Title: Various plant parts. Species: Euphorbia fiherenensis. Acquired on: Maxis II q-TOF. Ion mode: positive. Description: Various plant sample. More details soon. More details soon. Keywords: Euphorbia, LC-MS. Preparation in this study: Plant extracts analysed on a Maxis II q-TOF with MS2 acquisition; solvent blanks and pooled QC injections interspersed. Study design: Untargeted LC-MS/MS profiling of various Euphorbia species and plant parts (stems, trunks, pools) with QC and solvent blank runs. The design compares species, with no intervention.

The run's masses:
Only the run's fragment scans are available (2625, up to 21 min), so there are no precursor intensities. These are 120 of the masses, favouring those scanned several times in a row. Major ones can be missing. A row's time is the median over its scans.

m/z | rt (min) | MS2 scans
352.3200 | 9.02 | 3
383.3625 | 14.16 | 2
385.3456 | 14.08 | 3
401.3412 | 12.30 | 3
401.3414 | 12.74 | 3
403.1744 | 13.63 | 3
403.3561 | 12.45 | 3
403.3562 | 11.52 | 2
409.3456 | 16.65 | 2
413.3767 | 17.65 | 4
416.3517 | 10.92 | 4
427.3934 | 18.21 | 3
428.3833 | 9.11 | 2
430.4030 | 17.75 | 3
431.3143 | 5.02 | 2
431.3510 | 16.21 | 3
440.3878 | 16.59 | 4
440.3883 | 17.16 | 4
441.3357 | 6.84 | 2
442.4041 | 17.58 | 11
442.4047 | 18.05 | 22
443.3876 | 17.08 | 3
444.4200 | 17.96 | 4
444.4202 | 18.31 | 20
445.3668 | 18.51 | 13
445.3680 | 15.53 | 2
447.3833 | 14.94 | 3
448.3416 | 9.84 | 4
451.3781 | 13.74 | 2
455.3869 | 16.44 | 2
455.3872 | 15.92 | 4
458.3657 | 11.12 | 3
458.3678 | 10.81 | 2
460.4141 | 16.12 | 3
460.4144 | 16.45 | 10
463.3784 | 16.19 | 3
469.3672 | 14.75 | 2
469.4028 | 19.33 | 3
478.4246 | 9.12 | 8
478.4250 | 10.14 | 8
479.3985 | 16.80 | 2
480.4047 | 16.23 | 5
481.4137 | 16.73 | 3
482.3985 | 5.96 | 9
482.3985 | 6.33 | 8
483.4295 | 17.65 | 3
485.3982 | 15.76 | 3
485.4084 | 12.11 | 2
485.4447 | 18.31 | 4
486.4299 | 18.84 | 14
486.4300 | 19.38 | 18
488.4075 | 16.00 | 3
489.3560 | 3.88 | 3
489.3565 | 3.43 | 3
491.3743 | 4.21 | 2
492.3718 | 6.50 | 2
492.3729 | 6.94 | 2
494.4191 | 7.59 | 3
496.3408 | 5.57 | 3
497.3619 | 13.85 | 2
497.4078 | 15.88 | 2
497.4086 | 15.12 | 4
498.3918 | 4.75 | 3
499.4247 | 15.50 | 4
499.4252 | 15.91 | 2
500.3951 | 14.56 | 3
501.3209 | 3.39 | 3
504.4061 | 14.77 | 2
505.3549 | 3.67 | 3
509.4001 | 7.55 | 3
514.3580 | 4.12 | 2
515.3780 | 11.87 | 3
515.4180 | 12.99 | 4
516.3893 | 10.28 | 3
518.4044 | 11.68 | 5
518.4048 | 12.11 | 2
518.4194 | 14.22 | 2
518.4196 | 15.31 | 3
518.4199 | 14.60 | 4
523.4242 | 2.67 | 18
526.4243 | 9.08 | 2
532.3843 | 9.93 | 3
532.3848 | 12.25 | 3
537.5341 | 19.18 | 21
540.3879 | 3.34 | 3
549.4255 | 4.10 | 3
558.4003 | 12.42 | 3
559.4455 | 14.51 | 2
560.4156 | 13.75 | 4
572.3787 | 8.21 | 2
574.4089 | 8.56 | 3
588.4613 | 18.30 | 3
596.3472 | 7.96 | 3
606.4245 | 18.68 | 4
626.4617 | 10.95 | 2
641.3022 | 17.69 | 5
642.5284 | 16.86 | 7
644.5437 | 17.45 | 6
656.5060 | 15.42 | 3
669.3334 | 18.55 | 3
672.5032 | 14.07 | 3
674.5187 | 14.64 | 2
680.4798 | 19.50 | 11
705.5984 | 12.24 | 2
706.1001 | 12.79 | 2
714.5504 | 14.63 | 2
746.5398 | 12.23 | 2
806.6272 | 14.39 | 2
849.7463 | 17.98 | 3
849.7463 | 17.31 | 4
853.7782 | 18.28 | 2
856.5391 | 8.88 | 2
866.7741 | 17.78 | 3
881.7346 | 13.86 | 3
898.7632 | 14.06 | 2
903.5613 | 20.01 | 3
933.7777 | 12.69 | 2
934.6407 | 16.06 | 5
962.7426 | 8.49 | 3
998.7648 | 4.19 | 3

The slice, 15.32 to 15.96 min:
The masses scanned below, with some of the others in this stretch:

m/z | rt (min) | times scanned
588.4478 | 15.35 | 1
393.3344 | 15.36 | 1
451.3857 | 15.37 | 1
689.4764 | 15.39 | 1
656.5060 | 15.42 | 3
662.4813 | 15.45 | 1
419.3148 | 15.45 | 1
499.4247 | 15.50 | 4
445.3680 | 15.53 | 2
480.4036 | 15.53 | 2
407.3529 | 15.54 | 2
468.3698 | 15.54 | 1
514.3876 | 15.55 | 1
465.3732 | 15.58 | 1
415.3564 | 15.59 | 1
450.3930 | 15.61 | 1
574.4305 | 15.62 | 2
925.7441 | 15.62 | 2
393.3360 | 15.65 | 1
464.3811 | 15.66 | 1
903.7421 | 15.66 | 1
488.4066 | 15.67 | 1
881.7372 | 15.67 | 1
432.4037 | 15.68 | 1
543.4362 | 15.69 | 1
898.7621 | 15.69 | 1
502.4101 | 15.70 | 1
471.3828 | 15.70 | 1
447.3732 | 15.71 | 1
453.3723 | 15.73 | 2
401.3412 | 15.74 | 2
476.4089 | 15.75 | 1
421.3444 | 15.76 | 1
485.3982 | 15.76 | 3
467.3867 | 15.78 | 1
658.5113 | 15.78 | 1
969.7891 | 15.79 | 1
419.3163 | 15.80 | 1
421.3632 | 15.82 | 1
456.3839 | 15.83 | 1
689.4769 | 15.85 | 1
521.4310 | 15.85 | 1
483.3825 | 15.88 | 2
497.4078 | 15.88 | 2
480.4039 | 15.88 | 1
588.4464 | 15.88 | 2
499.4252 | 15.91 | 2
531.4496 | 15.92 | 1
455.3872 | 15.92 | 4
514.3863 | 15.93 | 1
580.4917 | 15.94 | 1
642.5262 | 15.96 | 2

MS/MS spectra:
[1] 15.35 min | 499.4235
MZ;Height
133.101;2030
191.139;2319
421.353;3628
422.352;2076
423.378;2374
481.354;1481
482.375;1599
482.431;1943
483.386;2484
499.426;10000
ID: Unknown.

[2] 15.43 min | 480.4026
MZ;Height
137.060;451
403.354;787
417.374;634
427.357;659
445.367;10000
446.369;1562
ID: Likely formula C29H50O4 ([M+NH4]+, ion C29H54NO4+). (p = 0.99).
Peak assignments:
  137.060 = C8H9O2+
  403.354 = C27H47O2+ (loss of C2H7NO2)
  417.374 = C28H49O2+ (loss of CH5NO2)
  427.357 = C29H47O2+ (loss of 2 H2O + NH3)
  445.367 = C29H49O3+ (loss of H2O + NH3)

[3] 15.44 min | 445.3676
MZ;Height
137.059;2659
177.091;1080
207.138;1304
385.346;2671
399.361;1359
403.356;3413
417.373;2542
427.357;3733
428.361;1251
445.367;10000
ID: Comes out with scan 2, and together they fit one molecule, C29H50O4, as [M+NH4]+ there and [M+H-H2O]+ here. So this ion is probably C29H49O3+.
Peak assignments:
  137.059 = C8H9O2+
  177.091 = C11H13O2+
  207.138 = C13H19O2+
  385.346 = C27H45O+ (loss of C2H4O2)
  399.361 = C28H47O+ (loss of CH2O2)
  403.356 = C27H47O2+ (loss of C2H2O)
  417.373 = C28H49O2+ (loss of CO)
  427.357 = C29H47O2+ (loss of H2O)
  445.367 = precursor

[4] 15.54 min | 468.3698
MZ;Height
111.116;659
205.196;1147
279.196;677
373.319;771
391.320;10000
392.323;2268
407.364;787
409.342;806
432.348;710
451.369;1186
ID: Best ion formula, uncertain: C27H50NO5+. (p = 0.54).
Peak assignments:
  111.116 = C8H15+
  205.196 = C15H25+
  279.196 = C17H27O3+ (loss of C10H23NO2)
  391.320 = C25H43O3+ (loss of C2H7NO2)
  432.348 = C27H46NO3+ (loss of 2 H2O)

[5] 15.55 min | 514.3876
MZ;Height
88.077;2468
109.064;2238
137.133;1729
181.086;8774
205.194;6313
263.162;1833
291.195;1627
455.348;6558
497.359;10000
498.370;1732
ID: Neutral losses: NH3 to 497.359. Candidate ion formulas, none certain: C32H52NO4+, score 0.67; C27H52N3O6+, score 0.32. Under C32H52NO4+: assigned product ions: 497.359 C32H49O4+, 455.348 C30H47O3+, 291.195 C18H27O3+, 263.162 C16H23O3+, 205.194 C15H25+, 181.086 C10H13O3+, 137.133 C10H17+, 109.064 C7H9O+.

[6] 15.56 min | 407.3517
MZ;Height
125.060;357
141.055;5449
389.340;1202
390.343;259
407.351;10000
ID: Likely formula C26H46O3 ([M+H]+, ion C26H47O3+). (p = 0.73).
Structure candidates for C26H46O3 [M+H]+, most likely first:
  CC(C)CCCC(C)CCCC(C)CCCC1(C)CCC2=C(CCC(O)C2=O)O1 (in silico) 0.14
  2-heptadecyl-4-hydroxy-2,3,4,6,7,8-hexahydrochromen-5-one, CCCCCCCCCCCCCCCCCC1CC(O)C2=C(CCCC2=O)O1 0.09
  CC(=CCC1(O)C(O)=CC=CC1O)CCCC(C)CCCC(C)CCCC(C)C 0.04
  3-[(E)-docos-1-enyl]oxolane-2,5-dione, CCCCCCCCCCCCCCCCCCCCC=CC1CC(=O)OC1=O 0.03
  something else 0.70
Peak assignments:
  125.060 = C7H9O2+
  141.055 = C7H9O3+
  389.340 = C26H45O2+ (loss of H2O)
  407.351 = precursor

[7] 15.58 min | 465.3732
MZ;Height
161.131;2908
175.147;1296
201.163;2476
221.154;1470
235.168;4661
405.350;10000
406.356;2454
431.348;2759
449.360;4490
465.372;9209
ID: Composition C32H49O2+; not identified further. (p = 0.98).
Peak assignments:
  175.147 = C13H19+
  201.163 = C15H21+
  221.154 = C14H21O2+
  235.168 = C15H23O2+
  405.350 = C30H45+ (loss of C2H4O2)
  465.372 = precursor

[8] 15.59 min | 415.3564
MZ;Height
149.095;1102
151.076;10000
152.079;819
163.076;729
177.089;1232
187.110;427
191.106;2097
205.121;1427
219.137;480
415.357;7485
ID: Best ion formula, uncertain: C28H47O2+. (p = 0.87). Class: Prenol lipids.
Structure candidates for C28H46O2 [M+H]+, most likely first:
  CC(C)=CCCC(C)CCCC(C)CCCC1(C)CCc2cc(O)c(C)c(C)c2O1 0.28
  CC(C)=CCCC(C)CCCC(C)CCCC1(C)CCc2c(C)c(O)cc(C)c2O1 0.13
  something else 0.59
Peak assignments:
  149.095 = C10H13O+
  151.076 = C9H11O2+
  163.076 = C10H11O2+
  177.089 = C11H13O2+
  187.110 = C13H15O+
  191.106 = C12H15O2+
  205.121 = C13H17O2+
  219.137 = C14H19O2+ (loss of C14H28)
  415.357 = precursor

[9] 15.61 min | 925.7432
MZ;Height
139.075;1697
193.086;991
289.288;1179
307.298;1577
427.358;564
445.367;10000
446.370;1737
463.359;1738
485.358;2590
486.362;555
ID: Composition C58H101O8+; not identified further. (p = 0.90).
Peak assignments:
  139.075 = C8H11O2+
  193.086 = C11H13O3+
  289.288 = C21H37+
  307.298 = C21H39O+
  427.358 = C29H47O2+
  445.367 = C29H49O3+
  485.358 = C31H49O4+

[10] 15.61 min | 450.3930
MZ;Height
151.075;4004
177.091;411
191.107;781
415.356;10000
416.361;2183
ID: Likely formula C28H48O3 ([M+NH4]+, ion C28H52NO3+). (p = 0.88). Class: Prenol lipids.
Peak assignments:
  151.075 = C9H11O2+
  177.091 = C11H13O2+
  191.107 = C12H15O2+
  415.356 = C28H47O2+ (loss of H2O + NH3)

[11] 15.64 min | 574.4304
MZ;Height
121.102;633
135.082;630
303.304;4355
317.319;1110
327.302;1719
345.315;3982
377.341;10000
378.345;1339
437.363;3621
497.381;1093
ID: Unassigned.

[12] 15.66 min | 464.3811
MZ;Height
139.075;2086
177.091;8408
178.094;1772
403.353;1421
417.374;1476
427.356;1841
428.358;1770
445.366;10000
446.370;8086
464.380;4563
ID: Likely formula C29H50O4 ([M+H]+, ion C29H51O4+). What was isolated is the M+1 isotope of that ion. (p = 0.78)

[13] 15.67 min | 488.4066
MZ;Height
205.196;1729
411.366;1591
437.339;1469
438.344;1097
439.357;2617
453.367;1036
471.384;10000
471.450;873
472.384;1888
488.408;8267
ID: Best ion formula, uncertain: C31H54NO3+. A better scan would help confirm this. (p = 0.73).
Peak assignments:
  205.196 = C15H25+
  439.357 = C30H47O2+
  453.367 = C31H49O2+ (loss of H2O + NH3)
  471.384 = C31H51O3+ (loss of NH3)
  488.408 = precursor

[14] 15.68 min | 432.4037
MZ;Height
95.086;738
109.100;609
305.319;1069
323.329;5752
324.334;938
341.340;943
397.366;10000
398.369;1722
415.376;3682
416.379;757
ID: Probably MG 22:0, C25H50O4, as [M+NH4]+. (p = 0.78).
Peak assignments:
  95.086 = C7H11+
  109.100 = C8H13+
  305.319 = C22H41+
  323.329 = C22H43O+
  341.340 = C22H45O2+ (loss of C3H9NO2)
  397.366 = C25H49O3+ (loss of H2O + NH3)
  415.376 = C25H51O4+ (loss of NH3)

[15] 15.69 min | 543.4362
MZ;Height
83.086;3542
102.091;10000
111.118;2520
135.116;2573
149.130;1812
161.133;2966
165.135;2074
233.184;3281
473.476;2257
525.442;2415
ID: Low-mass fragments fit 111.118 C8H15+, 83.086 C6H11+.

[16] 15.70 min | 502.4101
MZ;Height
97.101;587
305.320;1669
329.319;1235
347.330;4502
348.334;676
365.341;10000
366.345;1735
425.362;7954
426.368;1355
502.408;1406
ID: Low-mass fragments fit 97.101 C7H13+.

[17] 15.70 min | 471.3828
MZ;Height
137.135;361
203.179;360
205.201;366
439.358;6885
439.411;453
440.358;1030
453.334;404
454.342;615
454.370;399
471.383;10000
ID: Composition C31H51O3+; not identified further. A better scan would help confirm this. (p = 0.97).
Peak assignments:
  439.358 = C30H47O2+ (loss of CH4O)
  471.383 = precursor

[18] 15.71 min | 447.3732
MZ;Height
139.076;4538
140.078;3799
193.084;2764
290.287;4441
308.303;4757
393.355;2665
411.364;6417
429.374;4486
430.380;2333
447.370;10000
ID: No annotation.

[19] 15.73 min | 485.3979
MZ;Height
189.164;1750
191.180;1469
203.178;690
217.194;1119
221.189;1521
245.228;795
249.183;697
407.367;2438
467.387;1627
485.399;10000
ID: Composition C32H53O3+; not identified further. (p = 1.00). Class: Prenol lipids.
Peak assignments:
  217.194 = C16H25+
  221.189 = C15H25O+
  245.228 = C18H29+
  249.183 = C16H25O2+
  407.367 = C30H47+ (loss of C2H6O3)
  467.387 = C32H51O2+ (loss of H2O)
  485.399 = precursor

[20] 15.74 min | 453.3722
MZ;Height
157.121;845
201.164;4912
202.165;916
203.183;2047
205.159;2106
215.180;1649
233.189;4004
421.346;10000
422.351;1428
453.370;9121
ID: Composition C31H49O2+; not identified further. (p = 0.99).
Peak assignments:
  157.121 = C9H17O2+
  201.164 = C15H21+
  205.159 = C14H21O+
  215.180 = C16H23+
  233.189 = C16H25O+
  421.346 = C30H45O+ (loss of CH4O)
  453.370 = precursor

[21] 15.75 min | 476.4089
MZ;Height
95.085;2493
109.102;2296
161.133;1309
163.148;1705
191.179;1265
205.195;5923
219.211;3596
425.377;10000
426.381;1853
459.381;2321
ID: Composition C30H54NO3+; not identified further. (p = 1.00).
Peak assignments:
  95.085 = C7H11+
  109.102 = C8H13+
  205.195 = C15H25+
  219.211 = C16H27+
  459.381 = C30H51O3+ (loss of NH3)

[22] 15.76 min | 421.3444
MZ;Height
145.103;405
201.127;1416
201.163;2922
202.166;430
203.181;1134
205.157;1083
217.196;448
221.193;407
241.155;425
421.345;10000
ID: Composition C30H45O+; not identified further. (p = 0.93).
Peak assignments:
  201.127 = C14H17O+
  201.163 = C15H21+
  205.157 = C14H21O+
  217.196 = C16H25+
  421.345 = precursor

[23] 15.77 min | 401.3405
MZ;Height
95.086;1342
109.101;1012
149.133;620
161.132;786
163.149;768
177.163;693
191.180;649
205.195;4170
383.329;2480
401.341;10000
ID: Likely formula C27H44O2 ([M+H]+, ion C27H45O2+). (p = 0.71).
Structure candidates for C27H44O2 [M+H]+, most likely first:
  CC(=O)C1(C)CCC2C(C)(CCC3(C)C4CC(C)(C)CCC4(C)CCC23C)C1=O 0.10
  CCC1(C)CCCC2(C)C1CCC1(C)C3CCC4C(C)OC(=O)C4C3(C)CCC21 (in silico) 0.05
  CC1(C)CCCC2(C)C1CCC1(C)C2CCC2C(C3(C)CCC(=O)O3)CCC21C 0.04
  something else 0.81
Peak assignments:
  95.086 = C7H11+
  109.101 = C8H13+
  205.195 = C15H25+ (loss of C12H20O2)
  383.329 = C27H43O+ (loss of H2O)
  401.341 = precursor

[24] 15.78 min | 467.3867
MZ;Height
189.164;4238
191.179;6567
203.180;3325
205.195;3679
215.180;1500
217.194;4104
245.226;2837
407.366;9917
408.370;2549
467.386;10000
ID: Composition C32H51O2+; not identified further. (p = 1.00). Class: Prenol lipids.
Peak assignments:
  205.195 = C15H25+
  215.180 = C16H23+
  217.194 = C16H25+
  245.226 = C18H29+
  407.366 = C30H47+ (loss of C2H4O2)
  467.386 = precursor

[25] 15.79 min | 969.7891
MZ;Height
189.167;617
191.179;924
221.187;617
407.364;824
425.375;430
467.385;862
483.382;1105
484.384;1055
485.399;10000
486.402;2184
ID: Best ion formula, uncertain: C64H105O6+. (p = 0.57).
Peak assignments:
  221.187 = C15H25O+
  407.364 = C30H47+
  425.375 = C30H49O+
  467.385 = C32H51O2+
  483.382 = C32H51O3+
  485.399 = C32H53O3+

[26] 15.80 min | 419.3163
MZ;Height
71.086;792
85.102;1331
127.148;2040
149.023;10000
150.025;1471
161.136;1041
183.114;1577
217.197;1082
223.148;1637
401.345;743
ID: Likely formula C26H42O4 ([M+H]+, ion C26H43O4+). (p = 0.78). Class: Benzene and substituted derivatives.
Structure candidates for C26H42O4 [M+H]+, most likely first:
  Diisononyl phthalate, CC(C)CCCCCCOC(=O)c1ccccc1C(=O)OCCCCCCC(C)C 0.16
  bis(4,6-dimethylheptyl) benzene-1,2-dicarboxylate, CC(C)CC(C)CCCOC(=O)c1ccccc1C(=O)OCCCC(C)CC(C)C 0.04
  Octyl decyl phthalate, CCCCCCCCCCOC(=O)c1ccccc1C(=O)OCCCCCCCC 0.03
  bis(4,5,5-trimethylhexyl) benzene-1,2-dicarboxylate, CC(CCCOC(=O)c1ccccc1C(=O)OCCCC(C)C(C)(C)C)C(C)(C)C 0.03
  something else 0.74
Peak assignments:
  71.086 = C5H11+
  85.102 = C6H13+
  127.148 = C9H19+
  149.023 = C8H5O3+
  217.197 = C16H25+
  223.148 = C17H19+

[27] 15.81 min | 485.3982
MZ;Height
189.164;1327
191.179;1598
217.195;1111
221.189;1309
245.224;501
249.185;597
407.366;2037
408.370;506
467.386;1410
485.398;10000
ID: Composition C32H53O3+; not identified further. (p = 1.00). Class: Prenol lipids.
Peak assignments:
  217.195 = C16H25+
  221.189 = C15H25O+
  245.224 = C18H29+
  249.185 = C16H25O2+
  407.366 = C30H47+ (loss of C2H6O3)
  467.386 = C32H51O2+ (loss of H2O)
  485.398 = precursor

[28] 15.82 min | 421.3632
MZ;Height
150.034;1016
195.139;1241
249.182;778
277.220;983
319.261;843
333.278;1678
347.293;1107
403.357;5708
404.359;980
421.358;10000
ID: Candidate ion formulas, none certain: C27H49O3+, score 0.14.

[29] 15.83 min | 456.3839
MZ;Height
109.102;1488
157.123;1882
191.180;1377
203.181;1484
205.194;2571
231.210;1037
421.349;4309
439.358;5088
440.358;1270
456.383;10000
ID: Composition C30H50NO2+; not identified further. (p = 1.00).
Peak assignments:
  109.102 = C8H13+
  157.123 = C9H17O2+
  205.194 = C15H25+
  231.210 = C17H27+
  421.349 = C30H45O+ (loss of H2O + NH3)
  439.358 = C30H47O2+ (loss of NH3)
  456.383 = precursor

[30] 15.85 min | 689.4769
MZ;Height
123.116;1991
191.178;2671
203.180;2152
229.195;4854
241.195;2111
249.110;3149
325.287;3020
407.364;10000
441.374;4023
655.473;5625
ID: Candidate ion formulas, none certain: C44H65O6+, score 0.21.

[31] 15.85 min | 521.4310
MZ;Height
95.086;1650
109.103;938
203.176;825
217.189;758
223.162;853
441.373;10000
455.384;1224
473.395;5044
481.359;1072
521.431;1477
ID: Best ion formula, uncertain: C31H57N2O4+. (p = 0.57).
Peak assignments:
  95.086 = C7H11+
  109.103 = C8H13+
  217.189 = C11H25N2O2+
  223.162 = C9H23N2O4+
  521.431 = precursor

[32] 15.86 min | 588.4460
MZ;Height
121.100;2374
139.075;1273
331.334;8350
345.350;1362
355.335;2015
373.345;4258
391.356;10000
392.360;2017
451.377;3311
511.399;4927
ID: Likely formula C32H58O8 ([M+NH4]+, ion C32H62NO8+). (p = 0.98).
Peak assignments:
  139.075 = C8H11O2+
  331.334 = C24H43+
  345.350 = C25H45+
  391.356 = C26H47O2+ (loss of C6H15NO6)
  451.377 = C28H51O4+ (loss of C4H11NO4)
  511.399 = C30H55O6+ (loss of C2H7NO2)

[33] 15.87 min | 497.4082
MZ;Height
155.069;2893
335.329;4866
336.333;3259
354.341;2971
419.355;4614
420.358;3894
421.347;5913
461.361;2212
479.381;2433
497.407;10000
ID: Composition C32H53N2O2+; not identified further. Another ion of the same compound would help confirm this. (p = 0.94).
Peak assignments:
  335.329 = C23H43O+ (loss of C9H10N2O)
  420.358 = C30H46N+ (loss of C2H7NO2)
  421.347 = C30H45O+ (loss of C2H8N2O)
  497.407 = precursor

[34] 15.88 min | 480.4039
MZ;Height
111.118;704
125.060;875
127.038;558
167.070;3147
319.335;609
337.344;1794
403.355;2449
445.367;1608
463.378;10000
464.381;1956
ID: Composition C29H54NO4+; not identified further. (p = 0.99).
Peak assignments:
  111.118 = C8H15+
  125.060 = C7H9O2+
  127.038 = C6H7O3+
  167.070 = C9H11O3+
  319.335 = C23H43+ (loss of C6H11NO4)
  337.344 = C23H45O+ (loss of C6H9NO3)
  403.355 = C27H47O2+ (loss of C2H7NO2)
  445.367 = C29H49O3+ (loss of H2O + NH3)
  463.378 = C29H51O4+ (loss of NH3)

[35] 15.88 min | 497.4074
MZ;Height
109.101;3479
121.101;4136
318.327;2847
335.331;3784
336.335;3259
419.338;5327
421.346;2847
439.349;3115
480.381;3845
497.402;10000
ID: Neutral losses: NH3 to 480.381. Candidate ion formulas, none certain: C27H53N4O4+, score 0.47.

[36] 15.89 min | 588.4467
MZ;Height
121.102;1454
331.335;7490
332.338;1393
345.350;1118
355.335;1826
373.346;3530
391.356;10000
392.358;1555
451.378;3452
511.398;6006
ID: Likely formula C32H58O8 ([M+NH4]+, ion C32H62NO8+). (p = 0.99).
Peak assignments:
  331.335 = C24H43+
  345.350 = C25H45+
  391.356 = C26H47O2+ (loss of C6H15NO6)
  451.378 = C28H51O4+ (loss of C4H11NO4)
  511.398 = C30H55O6+ (loss of C2H7NO2)

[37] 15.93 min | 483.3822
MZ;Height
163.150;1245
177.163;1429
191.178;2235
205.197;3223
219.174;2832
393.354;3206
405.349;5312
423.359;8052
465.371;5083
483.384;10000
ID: Likely formula C32H50O3 ([M+H]+, ion C32H51O3+). (p = 0.86). Class: Prenol lipids.
Peak assignments:
  219.174 = C15H23O+
  393.354 = C29H45+ (loss of C3H6O3)
  405.349 = C30H45+ (loss of C2H6O3)
  423.359 = C30H47O+ (loss of C2H4O2)
  465.371 = C32H49O2+ (loss of H2O)
  483.384 = precursor

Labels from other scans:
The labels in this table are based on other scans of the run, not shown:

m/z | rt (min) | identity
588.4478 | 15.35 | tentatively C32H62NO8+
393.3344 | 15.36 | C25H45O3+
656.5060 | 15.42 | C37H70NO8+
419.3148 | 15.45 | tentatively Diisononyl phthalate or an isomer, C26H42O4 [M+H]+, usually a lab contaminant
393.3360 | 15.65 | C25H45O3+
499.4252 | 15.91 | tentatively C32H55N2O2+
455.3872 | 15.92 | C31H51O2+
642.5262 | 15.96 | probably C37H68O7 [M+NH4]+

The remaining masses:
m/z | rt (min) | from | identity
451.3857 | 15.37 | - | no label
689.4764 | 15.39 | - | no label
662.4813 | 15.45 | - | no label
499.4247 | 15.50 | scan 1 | no label
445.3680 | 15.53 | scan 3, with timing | probably [M+H-H2O]+ of the molecule that gives 480.4036 (C29H50O4)
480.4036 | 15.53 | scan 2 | probably C29H50O4 [M+NH4]+
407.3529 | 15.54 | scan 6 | probably C26H46O3 [M+H]+
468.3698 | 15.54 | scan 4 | tentatively C27H50NO5+
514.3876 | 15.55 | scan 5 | no label
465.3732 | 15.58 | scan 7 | C32H49O2+
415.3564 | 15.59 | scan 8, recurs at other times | tentatively C28H47O2+ (perhaps background, or a peak's tail)
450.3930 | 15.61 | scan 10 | probably C28H48O3 [M+NH4]+
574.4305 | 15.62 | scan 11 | no label
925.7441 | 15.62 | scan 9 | C58H101O8+
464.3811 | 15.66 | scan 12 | perhaps an isotope peak of C29H51O4+
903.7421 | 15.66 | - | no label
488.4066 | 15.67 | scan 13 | tentatively C31H54NO3+
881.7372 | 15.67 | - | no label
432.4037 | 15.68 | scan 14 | likely MG 22:0, C25H50O4 [M+NH4]+
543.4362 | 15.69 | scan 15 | no label
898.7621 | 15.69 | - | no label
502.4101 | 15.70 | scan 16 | no label
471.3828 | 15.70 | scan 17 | probably C31H51O3+
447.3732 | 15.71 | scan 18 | no label
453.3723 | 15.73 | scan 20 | C31H49O2+
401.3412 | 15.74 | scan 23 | probably C27H44O2 [M+H]+
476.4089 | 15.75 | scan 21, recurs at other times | C30H54NO3+ (perhaps background, or a peak's tail)
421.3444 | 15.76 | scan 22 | C30H45O+
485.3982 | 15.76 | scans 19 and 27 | C32H53O3+
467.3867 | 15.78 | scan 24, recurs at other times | C32H51O2+ (perhaps background, or a peak's tail)
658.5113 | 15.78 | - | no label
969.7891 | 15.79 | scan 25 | tentatively C64H105O6+
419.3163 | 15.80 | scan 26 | probably C26H42O4 [M+H]+
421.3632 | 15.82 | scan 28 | no label
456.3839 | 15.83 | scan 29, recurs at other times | C30H50NO2+ (perhaps background, or a peak's tail)
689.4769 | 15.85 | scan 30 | no label
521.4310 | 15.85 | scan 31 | tentatively C31H57N2O4+
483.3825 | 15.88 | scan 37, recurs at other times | probably C32H50O3 [M+H]+ (perhaps background, or a peak's tail)
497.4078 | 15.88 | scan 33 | probably C32H53N2O2+
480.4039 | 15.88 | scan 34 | C29H54NO4+
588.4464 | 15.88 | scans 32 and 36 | probably C32H58O8 [M+NH4]+
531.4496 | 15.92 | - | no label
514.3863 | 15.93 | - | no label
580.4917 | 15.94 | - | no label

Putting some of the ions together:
- At 15.53 min, 2 masses probably come from one molecule, C29H50O4: 480.4036 [M+NH4]+ and 445.3680 [M+H-H2O]+.